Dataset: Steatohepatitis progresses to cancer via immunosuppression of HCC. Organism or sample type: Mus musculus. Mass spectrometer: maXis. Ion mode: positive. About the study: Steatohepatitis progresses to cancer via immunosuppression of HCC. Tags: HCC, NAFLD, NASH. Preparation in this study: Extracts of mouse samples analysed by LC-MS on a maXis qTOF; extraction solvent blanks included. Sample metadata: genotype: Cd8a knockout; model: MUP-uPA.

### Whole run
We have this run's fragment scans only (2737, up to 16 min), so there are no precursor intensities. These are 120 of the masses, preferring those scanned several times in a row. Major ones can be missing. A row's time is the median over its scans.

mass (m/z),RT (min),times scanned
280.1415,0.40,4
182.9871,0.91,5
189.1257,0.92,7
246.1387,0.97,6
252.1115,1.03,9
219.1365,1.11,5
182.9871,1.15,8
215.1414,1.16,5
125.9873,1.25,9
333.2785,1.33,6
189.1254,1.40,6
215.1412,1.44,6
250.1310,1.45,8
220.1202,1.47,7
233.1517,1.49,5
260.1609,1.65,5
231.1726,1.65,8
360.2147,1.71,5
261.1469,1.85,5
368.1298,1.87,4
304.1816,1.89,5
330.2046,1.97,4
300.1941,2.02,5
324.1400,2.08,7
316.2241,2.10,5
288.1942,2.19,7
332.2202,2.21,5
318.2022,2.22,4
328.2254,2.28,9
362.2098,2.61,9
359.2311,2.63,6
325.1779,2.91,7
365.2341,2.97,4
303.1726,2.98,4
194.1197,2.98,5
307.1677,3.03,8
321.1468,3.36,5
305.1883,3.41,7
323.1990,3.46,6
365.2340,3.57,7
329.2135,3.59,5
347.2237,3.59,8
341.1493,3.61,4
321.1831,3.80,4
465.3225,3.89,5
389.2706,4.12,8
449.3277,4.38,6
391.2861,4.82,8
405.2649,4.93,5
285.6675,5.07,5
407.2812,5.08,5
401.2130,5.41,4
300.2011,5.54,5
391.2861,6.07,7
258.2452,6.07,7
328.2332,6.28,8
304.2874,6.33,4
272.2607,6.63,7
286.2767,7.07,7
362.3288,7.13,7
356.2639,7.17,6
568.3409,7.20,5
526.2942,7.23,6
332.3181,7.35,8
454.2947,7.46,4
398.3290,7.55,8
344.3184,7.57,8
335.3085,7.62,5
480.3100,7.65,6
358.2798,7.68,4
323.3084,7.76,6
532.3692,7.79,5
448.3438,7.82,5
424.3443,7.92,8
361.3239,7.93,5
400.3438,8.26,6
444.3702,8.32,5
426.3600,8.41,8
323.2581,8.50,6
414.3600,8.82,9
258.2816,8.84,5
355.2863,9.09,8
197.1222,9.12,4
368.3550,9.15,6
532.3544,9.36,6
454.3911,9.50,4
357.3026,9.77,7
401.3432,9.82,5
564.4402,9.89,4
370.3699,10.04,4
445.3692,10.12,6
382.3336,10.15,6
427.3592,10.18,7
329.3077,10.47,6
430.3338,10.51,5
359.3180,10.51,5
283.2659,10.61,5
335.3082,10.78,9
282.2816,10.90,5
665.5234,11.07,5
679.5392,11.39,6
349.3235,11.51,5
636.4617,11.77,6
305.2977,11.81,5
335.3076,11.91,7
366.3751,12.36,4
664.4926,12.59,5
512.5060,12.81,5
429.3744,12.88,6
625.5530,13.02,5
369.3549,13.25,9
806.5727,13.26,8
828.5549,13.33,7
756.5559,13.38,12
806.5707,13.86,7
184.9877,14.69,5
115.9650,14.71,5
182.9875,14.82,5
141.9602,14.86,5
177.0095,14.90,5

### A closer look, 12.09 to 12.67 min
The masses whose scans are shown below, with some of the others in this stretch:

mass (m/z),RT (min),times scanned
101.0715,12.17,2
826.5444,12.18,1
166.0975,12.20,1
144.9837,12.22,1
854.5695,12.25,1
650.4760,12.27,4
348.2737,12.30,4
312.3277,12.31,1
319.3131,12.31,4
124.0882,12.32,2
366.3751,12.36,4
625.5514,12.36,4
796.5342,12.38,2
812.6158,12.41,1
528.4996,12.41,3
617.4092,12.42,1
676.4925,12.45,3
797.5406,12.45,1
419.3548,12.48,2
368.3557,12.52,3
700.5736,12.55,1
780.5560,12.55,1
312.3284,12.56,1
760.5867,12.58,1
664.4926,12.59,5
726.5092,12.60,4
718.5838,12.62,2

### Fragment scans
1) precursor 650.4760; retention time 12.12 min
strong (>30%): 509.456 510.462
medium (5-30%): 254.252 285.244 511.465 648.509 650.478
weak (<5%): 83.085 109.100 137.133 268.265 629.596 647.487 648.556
PE 29:0, C34H68NO8P, [M+H]+; phosphatidylethanolamine by its class-specific fragments.
Peak assignments:
  m/z 137.133 C10H17+
  m/z 254.252 C16H32NO+
  m/z 268.265 C17H34NO+
  m/z 285.244 C17H33O3+
  m/z 509.456 C32H61O4+ loss of C2H8NO4P
  m/z 650.478 C34H69NO8P+ (precursor)

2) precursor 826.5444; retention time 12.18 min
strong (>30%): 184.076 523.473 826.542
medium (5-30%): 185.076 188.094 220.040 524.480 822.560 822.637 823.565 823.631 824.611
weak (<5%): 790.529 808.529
Best ion formula, uncertain: C48H77NO8P+. Likely class: Glycerophospholipids.
Peak assignments:
  m/z 188.094 C8H14NO4+
  m/z 826.542 C48H77NO8P+ (precursor)

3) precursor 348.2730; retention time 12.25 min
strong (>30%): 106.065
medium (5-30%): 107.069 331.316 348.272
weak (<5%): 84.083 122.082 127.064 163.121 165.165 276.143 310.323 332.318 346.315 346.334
Tentative formulas, best first: C18H38NO5+ 0.12.

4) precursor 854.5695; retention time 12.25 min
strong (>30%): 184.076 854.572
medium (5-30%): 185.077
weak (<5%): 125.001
Best ion formula, uncertain: C46H81NO11P+.

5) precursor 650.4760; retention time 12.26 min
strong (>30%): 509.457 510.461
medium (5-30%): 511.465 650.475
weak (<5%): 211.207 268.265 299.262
Lipid: PE 29:0 (C34H68NO8P, [M+H]+).
Peak assignments:
  m/z 509.457 C32H61O4+ loss of C2H8NO4P
  m/z 650.475 C34H69NO8P+ (precursor)

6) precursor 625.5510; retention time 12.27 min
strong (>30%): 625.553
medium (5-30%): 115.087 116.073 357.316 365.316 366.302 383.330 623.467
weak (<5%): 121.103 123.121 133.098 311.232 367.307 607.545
Likely formula C37H72N2O5 ([M+H]+, ion C37H73N2O5+). Likely class: Carboxylic acids and derivatives.
Peak assignments:
  m/z 115.087 C5H11N2O+
  m/z 116.073 C5H10NO2+
  m/z 121.103 C9H13+
  m/z 133.098 C5H13N2O2+
  m/z 357.316 C20H41N2O3+
  m/z 365.316 C22H41N2O2+
  m/z 366.302 C22H40NO3+
  m/z 383.330 C22H43N2O3+
  m/z 607.545 C37H71N2O4+ loss of H2O
  m/z 625.553 C37H73N2O5+ (precursor)
Possible structures for C37H72N2O5 [M+H]+ (probability):
  Ornithine-containing lipid, CC(C)CCCCCCCCCCCC(=O)OC(CCCCCCCCCCCC(C)C)CC(=O)NC(CCCN)C(=O)O (0.13)
  other (0.87)

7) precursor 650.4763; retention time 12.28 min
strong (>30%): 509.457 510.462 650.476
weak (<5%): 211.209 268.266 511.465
Level 3: PE 29:0 | C34H68NO8P | [M+H]+. Sum composition; the individual chains are not resolved.
Peak assignments:
  m/z 509.457 C32H61O4+ loss of C2H8NO4P
  m/z 650.476 C34H69NO8P+ (precursor)

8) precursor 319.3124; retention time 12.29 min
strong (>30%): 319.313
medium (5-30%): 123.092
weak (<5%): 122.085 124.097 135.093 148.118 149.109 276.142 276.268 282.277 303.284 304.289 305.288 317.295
[M]+ of C21H39N2; a weak lead is N,N-dimethyl-1-tetradecylpyridin-1-ium-4-amine, CCCCCCCCCCCCCC[n+]1ccc(N(C)C)cc1 or something close to it.
Peak assignments:
  m/z 123.092 C7H11N2+ loss of C14H28
  m/z 135.093 C8H11N2+ loss of C13H28
  m/z 149.109 C9H13N2+ loss of C12H26
  m/z 276.268 C19H34N+ loss of C2H5N
  m/z 303.284 C20H35N2+ loss of CH4
  m/z 319.313 C21H39N2+ (precursor)

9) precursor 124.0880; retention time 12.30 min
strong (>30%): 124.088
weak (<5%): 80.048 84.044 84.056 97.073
Best ion formula, uncertain: C6H10N3+. A better scan would help confirm this.

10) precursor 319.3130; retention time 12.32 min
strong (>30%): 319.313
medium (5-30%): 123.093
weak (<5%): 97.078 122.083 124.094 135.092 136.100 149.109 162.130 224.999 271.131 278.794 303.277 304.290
Likely N,N-dimethyl-1-tetradecylpyridin-1-ium-4-amine, CCCCCCCCCCCCCC[n+]1ccc(N(C)C)cc1 or a close isomer (C21H39N2, [M]+).
Peak assignments:
  m/z 97.078 C5H9N2+
  m/z 123.093 C7H11N2+ loss of C14H28
  m/z 135.092 C8H11N2+ loss of C13H28
  m/z 149.109 C9H13N2+ loss of C12H26
  m/z 162.130 C11H16N+ loss of C10H23N
  m/z 319.313 C21H39N2+ (precursor)

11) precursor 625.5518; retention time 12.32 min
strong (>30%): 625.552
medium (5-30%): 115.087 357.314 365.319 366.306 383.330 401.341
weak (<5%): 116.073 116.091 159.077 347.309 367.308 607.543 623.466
Likely formula C37H72N2O5 ([M+H]+, ion C37H73N2O5+). Likely class: Carboxylic acids and derivatives.
Peak assignments:
  m/z 115.087 C5H11N2O+
  m/z 116.073 C5H10NO2+
  m/z 159.077 C6H11N2O3+
  m/z 357.314 C20H41N2O3+
  m/z 365.319 C22H41N2O2+
  m/z 366.306 C22H40NO3+
  m/z 383.330 C22H43N2O3+
  m/z 401.341 C22H45N2O4+
  m/z 607.543 C37H71N2O4+ loss of H2O
  m/z 625.552 C37H73N2O5+ (precursor)
Possible structures for C37H72N2O5 [M+H]+ (probability):
  Ornithine-containing lipid, CC(C)CCCCCCCCCCCC(=O)OC(CCCCCCCCCCCC(C)C)CC(=O)NC(CCCN)C(=O)O (0.13)
  other (0.87)

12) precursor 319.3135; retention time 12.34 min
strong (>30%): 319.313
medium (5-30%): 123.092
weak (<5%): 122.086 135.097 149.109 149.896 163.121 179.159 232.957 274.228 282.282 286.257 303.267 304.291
[M]+ of C21H39N2; a weak lead is N,N-dimethyl-1-tetradecylpyridin-1-ium-4-amine, CCCCCCCCCCCCCC[n+]1ccc(N(C)C)cc1 or something close to it.
Peak assignments:
  m/z 123.092 C7H11N2+ loss of C14H28
  m/z 149.109 C9H13N2+ loss of C12H26
  m/z 319.313 C21H39N2+ (precursor)

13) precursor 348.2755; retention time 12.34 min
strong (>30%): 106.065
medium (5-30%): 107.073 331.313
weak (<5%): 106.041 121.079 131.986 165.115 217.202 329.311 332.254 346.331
Tentative formulas, best first: C18H38NO5+ 0.38.

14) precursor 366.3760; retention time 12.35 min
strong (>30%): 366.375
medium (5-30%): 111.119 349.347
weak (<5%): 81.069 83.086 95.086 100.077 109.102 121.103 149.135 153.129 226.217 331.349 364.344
Probably FA 24:1 amide, C24H47NO, as [M+H]+.
Peak assignments:
  m/z 81.069 C6H9+
  m/z 83.086 C6H11+
  m/z 95.086 C7H11+
  m/z 100.077 C5H10NO+
  m/z 109.102 C8H13+
  m/z 111.119 C8H15+
  m/z 121.103 C9H13+
  m/z 149.135 C11H17+
  m/z 153.129 C10H17O+
  m/z 226.217 C14H28NO+ loss of C10H20
  m/z 349.347 C24H45O+ loss of NH3
  m/z 366.375 C24H48NO+ (precursor)

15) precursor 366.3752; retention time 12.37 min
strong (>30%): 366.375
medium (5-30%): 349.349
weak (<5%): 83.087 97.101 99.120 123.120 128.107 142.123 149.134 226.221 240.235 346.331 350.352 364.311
Probably FA 24:1 amide, C24H47NO, as [M+H]+.
Peak assignments:
  m/z 83.087 C6H11+
  m/z 97.101 C7H13+
  m/z 128.107 C7H14NO+
  m/z 142.123 C8H16NO+
  m/z 149.134 C11H17+
  m/z 240.235 C15H30NO+ loss of C9H18
  m/z 349.349 C24H45O+ loss of NH3
  m/z 366.375 C24H48NO+ (precursor)

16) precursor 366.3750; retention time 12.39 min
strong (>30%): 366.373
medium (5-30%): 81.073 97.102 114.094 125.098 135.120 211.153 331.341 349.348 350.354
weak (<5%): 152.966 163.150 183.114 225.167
Best ion formula, uncertain: C24H48NO+.
Peak assignments:
  m/z 97.102 C7H13+
  m/z 125.098 C8H13O+
  m/z 135.120 C10H15+
  m/z 163.150 C12H19+
  m/z 331.341 C24H43+ loss of H2O + NH3
  m/z 349.348 C24H45O+ loss of NH3
  m/z 366.373 C24H48NO+ (precursor)

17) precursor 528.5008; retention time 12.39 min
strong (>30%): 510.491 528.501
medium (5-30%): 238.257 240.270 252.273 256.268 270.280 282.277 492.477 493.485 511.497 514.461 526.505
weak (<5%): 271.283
Likely formula C32H65NO4 ([M+H]+, ion C32H66NO4+). Likely class: Sphingolipids.
Peak assignments:
  m/z 238.257 C16H32N+
  m/z 240.270 C16H34N+
  m/z 252.273 C17H34N+
  m/z 256.268 C16H34NO+
  m/z 270.280 C17H36NO+
  m/z 492.477 C32H62NO2+ loss of 2 H2O
  m/z 510.491 C32H64NO3+ loss of H2O
  m/z 528.501 C32H66NO4+ (precursor)

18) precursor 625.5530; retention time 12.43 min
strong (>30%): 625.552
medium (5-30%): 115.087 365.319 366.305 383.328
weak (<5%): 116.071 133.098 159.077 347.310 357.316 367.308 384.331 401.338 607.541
Likely formula C37H72N2O5 ([M+H]+, ion C37H73N2O5+). Likely class: Carboxylic acids and derivatives.
Peak assignments:
  m/z 115.087 C5H11N2O+
  m/z 116.071 C5H10NO2+
  m/z 133.098 C5H13N2O2+
  m/z 159.077 C6H11N2O3+
  m/z 357.316 C20H41N2O3+
  m/z 365.319 C22H41N2O2+
  m/z 366.305 C22H40NO3+
  m/z 383.328 C22H43N2O3+
  m/z 401.338 C22H45N2O4+
  m/z 607.541 C37H71N2O4+ loss of H2O
  m/z 625.552 C37H73N2O5+ (precursor)
Possible structures for C37H72N2O5 [M+H]+ (probability):
  Ornithine-containing lipid, CC(C)CCCCCCCCCCCC(=O)OC(CCCCCCCCCCCC(C)C)CC(=O)NC(CCCN)C(=O)O (0.13)
  other (0.87)

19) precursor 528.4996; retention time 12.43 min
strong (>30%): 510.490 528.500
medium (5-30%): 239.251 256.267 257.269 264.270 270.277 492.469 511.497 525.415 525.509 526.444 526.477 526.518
Best ion formula, uncertain: C32H66NO4+.
Peak assignments:
  m/z 256.267 C16H34NO+
  m/z 264.270 C18H34N+
  m/z 510.490 C32H64NO3+ loss of H2O
  m/z 528.500 C32H66NO4+ (precursor)

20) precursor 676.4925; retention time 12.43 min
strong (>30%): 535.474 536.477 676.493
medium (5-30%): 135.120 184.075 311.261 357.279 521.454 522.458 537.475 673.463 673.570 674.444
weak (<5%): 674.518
The ion is C36H71NO8P+. Likely class: Glycerophospholipids.
Peak assignments:
  m/z 184.075 C5H15NO4P+
  m/z 311.261 C19H35O3+
  m/z 357.279 C24H37O2+
  m/z 522.458 C32H60NO4+ loss of C4H11O4P
  m/z 535.474 C34H63O4+ loss of C2H8NO4P
  m/z 537.475 C30H66O5P+ loss of C6H5NO3
  m/z 676.493 C36H71NO8P+ (precursor)

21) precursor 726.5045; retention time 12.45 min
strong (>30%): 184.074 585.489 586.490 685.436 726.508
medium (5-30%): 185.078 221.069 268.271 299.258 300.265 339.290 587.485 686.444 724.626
Best ion formula, uncertain: C40H73NO8P+.
Peak assignments:
  m/z 184.074 C5H15NO4P+
  m/z 299.258 C18H35O3+
  m/z 339.290 C21H39O3+
  m/z 585.489 C38H65O4+ loss of C2H8NO4P
  m/z 587.485 C34H68O5P+ loss of C6H5NO3
  m/z 726.508 C40H73NO8P+ (precursor)

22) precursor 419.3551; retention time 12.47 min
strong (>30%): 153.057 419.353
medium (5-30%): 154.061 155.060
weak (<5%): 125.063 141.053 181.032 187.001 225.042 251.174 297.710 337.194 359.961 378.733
Likely formula C27H46O3 ([M+H]+, ion C27H47O3+). A better scan would help confirm this.
Peak assignments:
  m/z 153.057 C8H9O3+

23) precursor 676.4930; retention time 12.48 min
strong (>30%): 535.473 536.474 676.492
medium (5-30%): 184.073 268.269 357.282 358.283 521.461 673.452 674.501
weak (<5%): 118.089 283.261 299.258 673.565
The ion is C36H71NO8P+. Likely class: Glycerophospholipids.
Peak assignments:
  m/z 118.089 C5H12NO2+
  m/z 184.073 C5H15NO4P+
  m/z 299.258 C18H35O3+
  m/z 357.282 C24H37O2+
  m/z 521.461 C33H61O4+ loss of C3H10NO4P
  m/z 535.473 C34H63O4+ loss of C2H8NO4P
  m/z 676.492 C36H71NO8P+ (precursor)

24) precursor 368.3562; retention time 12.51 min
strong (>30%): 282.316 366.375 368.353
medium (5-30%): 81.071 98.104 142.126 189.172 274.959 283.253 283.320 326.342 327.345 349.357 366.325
The ion is C23H46NO2+. A better scan would help confirm this.
Peak assignments:
  m/z 81.071 C6H9+
  m/z 142.126 C8H16NO+
  m/z 282.316 C19H40N+ loss of C4H6O2
  m/z 326.342 C21H44NO+ loss of C2H2O
  m/z 368.353 C23H46NO2+ (precursor)

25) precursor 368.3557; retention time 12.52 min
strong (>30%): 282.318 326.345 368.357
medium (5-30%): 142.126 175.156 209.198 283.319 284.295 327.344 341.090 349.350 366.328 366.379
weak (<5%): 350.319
Best ion formula, uncertain: C23H46NO2+.
Peak assignments:
  m/z 282.318 C19H40N+ loss of C4H6O2
  m/z 284.295 C18H38NO+ loss of C5H8O
  m/z 326.345 C21H44NO+ loss of C2H2O
  m/z 368.357 C23H46NO2+ (precursor)

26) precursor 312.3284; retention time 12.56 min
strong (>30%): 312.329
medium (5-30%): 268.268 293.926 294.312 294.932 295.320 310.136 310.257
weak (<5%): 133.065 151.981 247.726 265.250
Best ion formula, uncertain: C20H42NO+. A better scan would help confirm this.

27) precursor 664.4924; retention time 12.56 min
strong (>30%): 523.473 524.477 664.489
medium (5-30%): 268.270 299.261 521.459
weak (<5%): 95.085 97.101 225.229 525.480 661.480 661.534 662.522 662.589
PE 30:0, C35H70NO8P, [M+H]+; phosphatidylethanolamine by its class-specific fragments.
Peak assignments:
  m/z 299.261 C18H35O3+
  m/z 521.459 C33H61O4+
  m/z 523.473 C33H63O4+ loss of C2H8NO4P
  m/z 664.489 C35H71NO8P+ (precursor)

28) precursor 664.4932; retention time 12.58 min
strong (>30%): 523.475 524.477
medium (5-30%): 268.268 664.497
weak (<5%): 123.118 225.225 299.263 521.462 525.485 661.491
[M+H]+ of PE 30:0, C35H70NO8P (rule-based lipid annotation).
Peak assignments:
  m/z 268.268 C17H34NO+
  m/z 523.475 C33H63O4+ loss of C2H8NO4P
  m/z 664.497 C35H71NO8P+ (precursor)

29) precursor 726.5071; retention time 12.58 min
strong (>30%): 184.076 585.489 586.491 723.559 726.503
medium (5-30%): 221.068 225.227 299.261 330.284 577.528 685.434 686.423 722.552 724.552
The ion is C40H73NO8P+.
Peak assignments:
  m/z 299.261 C18H35O3+
  m/z 330.284 C22H36NO+
  m/z 577.528 C37H69O4+ loss of C3H4NO4P
  m/z 585.489 C38H65O4+ loss of C2H8NO4P

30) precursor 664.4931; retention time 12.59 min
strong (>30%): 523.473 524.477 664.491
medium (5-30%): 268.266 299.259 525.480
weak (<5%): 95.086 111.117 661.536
Lipid: PE 30:0 (C35H70NO8P, [M+H]+). Sum composition; the individual chains are not resolved.
Peak assignments:
  m/z 268.266 C17H34NO+
  m/z 299.259 C18H35O3+
  m/z 523.473 C33H63O4+ loss of C2H8NO4P
  m/z 664.491 C35H71NO8P+ (precursor)

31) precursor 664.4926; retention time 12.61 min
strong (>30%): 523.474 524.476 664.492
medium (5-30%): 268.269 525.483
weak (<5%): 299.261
PE 30:0, C35H70NO8P, [M+H]+; phosphatidylethanolamine by its class-specific fragments.
Peak assignments:
  m/z 268.269 C17H34NO+
  m/z 523.474 C33H63O4+ loss of C2H8NO4P
  m/z 664.492 C35H71NO8P+ (precursor)

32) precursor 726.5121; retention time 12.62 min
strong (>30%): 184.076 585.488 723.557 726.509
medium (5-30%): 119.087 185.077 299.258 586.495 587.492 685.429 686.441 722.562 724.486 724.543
Best ion formula, uncertain: C40H73NO8P+. Likely class: Glycerophospholipids.
Peak assignments:
  m/z 119.087 C9H11+
  m/z 299.258 C18H35O3+
  m/z 585.488 C38H65O4+ loss of C2H8NO4P
  m/z 726.509 C40H73NO8P+ (precursor)

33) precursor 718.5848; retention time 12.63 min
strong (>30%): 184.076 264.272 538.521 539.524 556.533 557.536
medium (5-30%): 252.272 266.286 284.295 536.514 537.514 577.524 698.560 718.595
Mass differences fit C6H10O5 to 556.533, C6H12O6 to 538.521. Tentative formulas, best first: C40H80NO9+ 0.72; C40H81NO7P+ 0.10. Top candidate: [M+H]+ of C40H79NO9. If C40H80NO9+: peaks explained: 577.524 C37H69O4+, 556.533 C34H70NO4+, 539.524 C38H67O+, 538.521 C34H68NO3+, 536.514 C34H66NO3+, 284.295 C18H38NO+, 266.286 C18H36N+, 264.272 C18H34N+, 252.272 C17H34N+, 184.076 C12H10NO+. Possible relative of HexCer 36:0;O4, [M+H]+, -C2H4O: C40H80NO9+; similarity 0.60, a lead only.

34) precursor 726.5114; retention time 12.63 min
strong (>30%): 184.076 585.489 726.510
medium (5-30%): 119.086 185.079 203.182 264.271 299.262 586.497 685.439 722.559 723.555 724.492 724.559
The ion is C40H73NO8P+. Likely class: Glycerophospholipids.
Peak assignments:
  m/z 119.086 C9H11+
  m/z 203.182 C15H23+
  m/z 264.271 C18H34N+
  m/z 299.262 C18H35O3+
  m/z 585.489 C38H65O4+ loss of C2H8NO4P
  m/z 586.497 C34H69NO4P+ loss of C6H4O4
  m/z 726.510 C40H73NO8P+ (precursor)

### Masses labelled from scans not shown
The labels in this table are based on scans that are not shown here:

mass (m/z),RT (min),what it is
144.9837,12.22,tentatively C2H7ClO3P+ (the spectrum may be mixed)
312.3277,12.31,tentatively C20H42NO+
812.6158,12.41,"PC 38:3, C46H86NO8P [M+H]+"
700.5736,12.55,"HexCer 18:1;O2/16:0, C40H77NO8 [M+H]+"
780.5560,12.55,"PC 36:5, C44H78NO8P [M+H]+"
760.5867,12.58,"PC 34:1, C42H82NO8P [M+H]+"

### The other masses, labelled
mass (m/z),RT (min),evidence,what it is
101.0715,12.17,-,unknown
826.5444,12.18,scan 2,tentatively C48H77NO8P+
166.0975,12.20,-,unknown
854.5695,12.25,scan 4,tentatively C46H81NO11P+
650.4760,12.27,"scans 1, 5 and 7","PE 29:0, C34H68NO8P [M+H]+"
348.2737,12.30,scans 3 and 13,unknown
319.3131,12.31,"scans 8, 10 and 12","likely N,N-dimethyl-1-tetradecylpyridin-1-ium-4-amine or an isomer, C21H39N2 [M]+, usually a lab contaminant"
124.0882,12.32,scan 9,tentatively C6H10N3+
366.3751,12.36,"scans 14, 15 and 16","likely FA 24:1 amide, C24H47NO [M+H]+, usually a lab contaminant"
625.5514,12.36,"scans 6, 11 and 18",probably C37H72N2O5 [M+H]+
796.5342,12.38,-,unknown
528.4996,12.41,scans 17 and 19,probably C32H65NO4 [M+H]+
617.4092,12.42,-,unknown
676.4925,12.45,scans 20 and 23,C36H71NO8P+
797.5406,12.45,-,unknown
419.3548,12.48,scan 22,probably C27H46O3 [M+H]+
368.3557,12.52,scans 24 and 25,probably C23H46NO2+
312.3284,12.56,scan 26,tentatively C20H42NO+
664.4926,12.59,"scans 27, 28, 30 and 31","PE 30:0, C35H70NO8P [M+H]+"
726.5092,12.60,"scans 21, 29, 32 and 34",tentatively C40H73NO8P+
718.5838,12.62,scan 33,unknown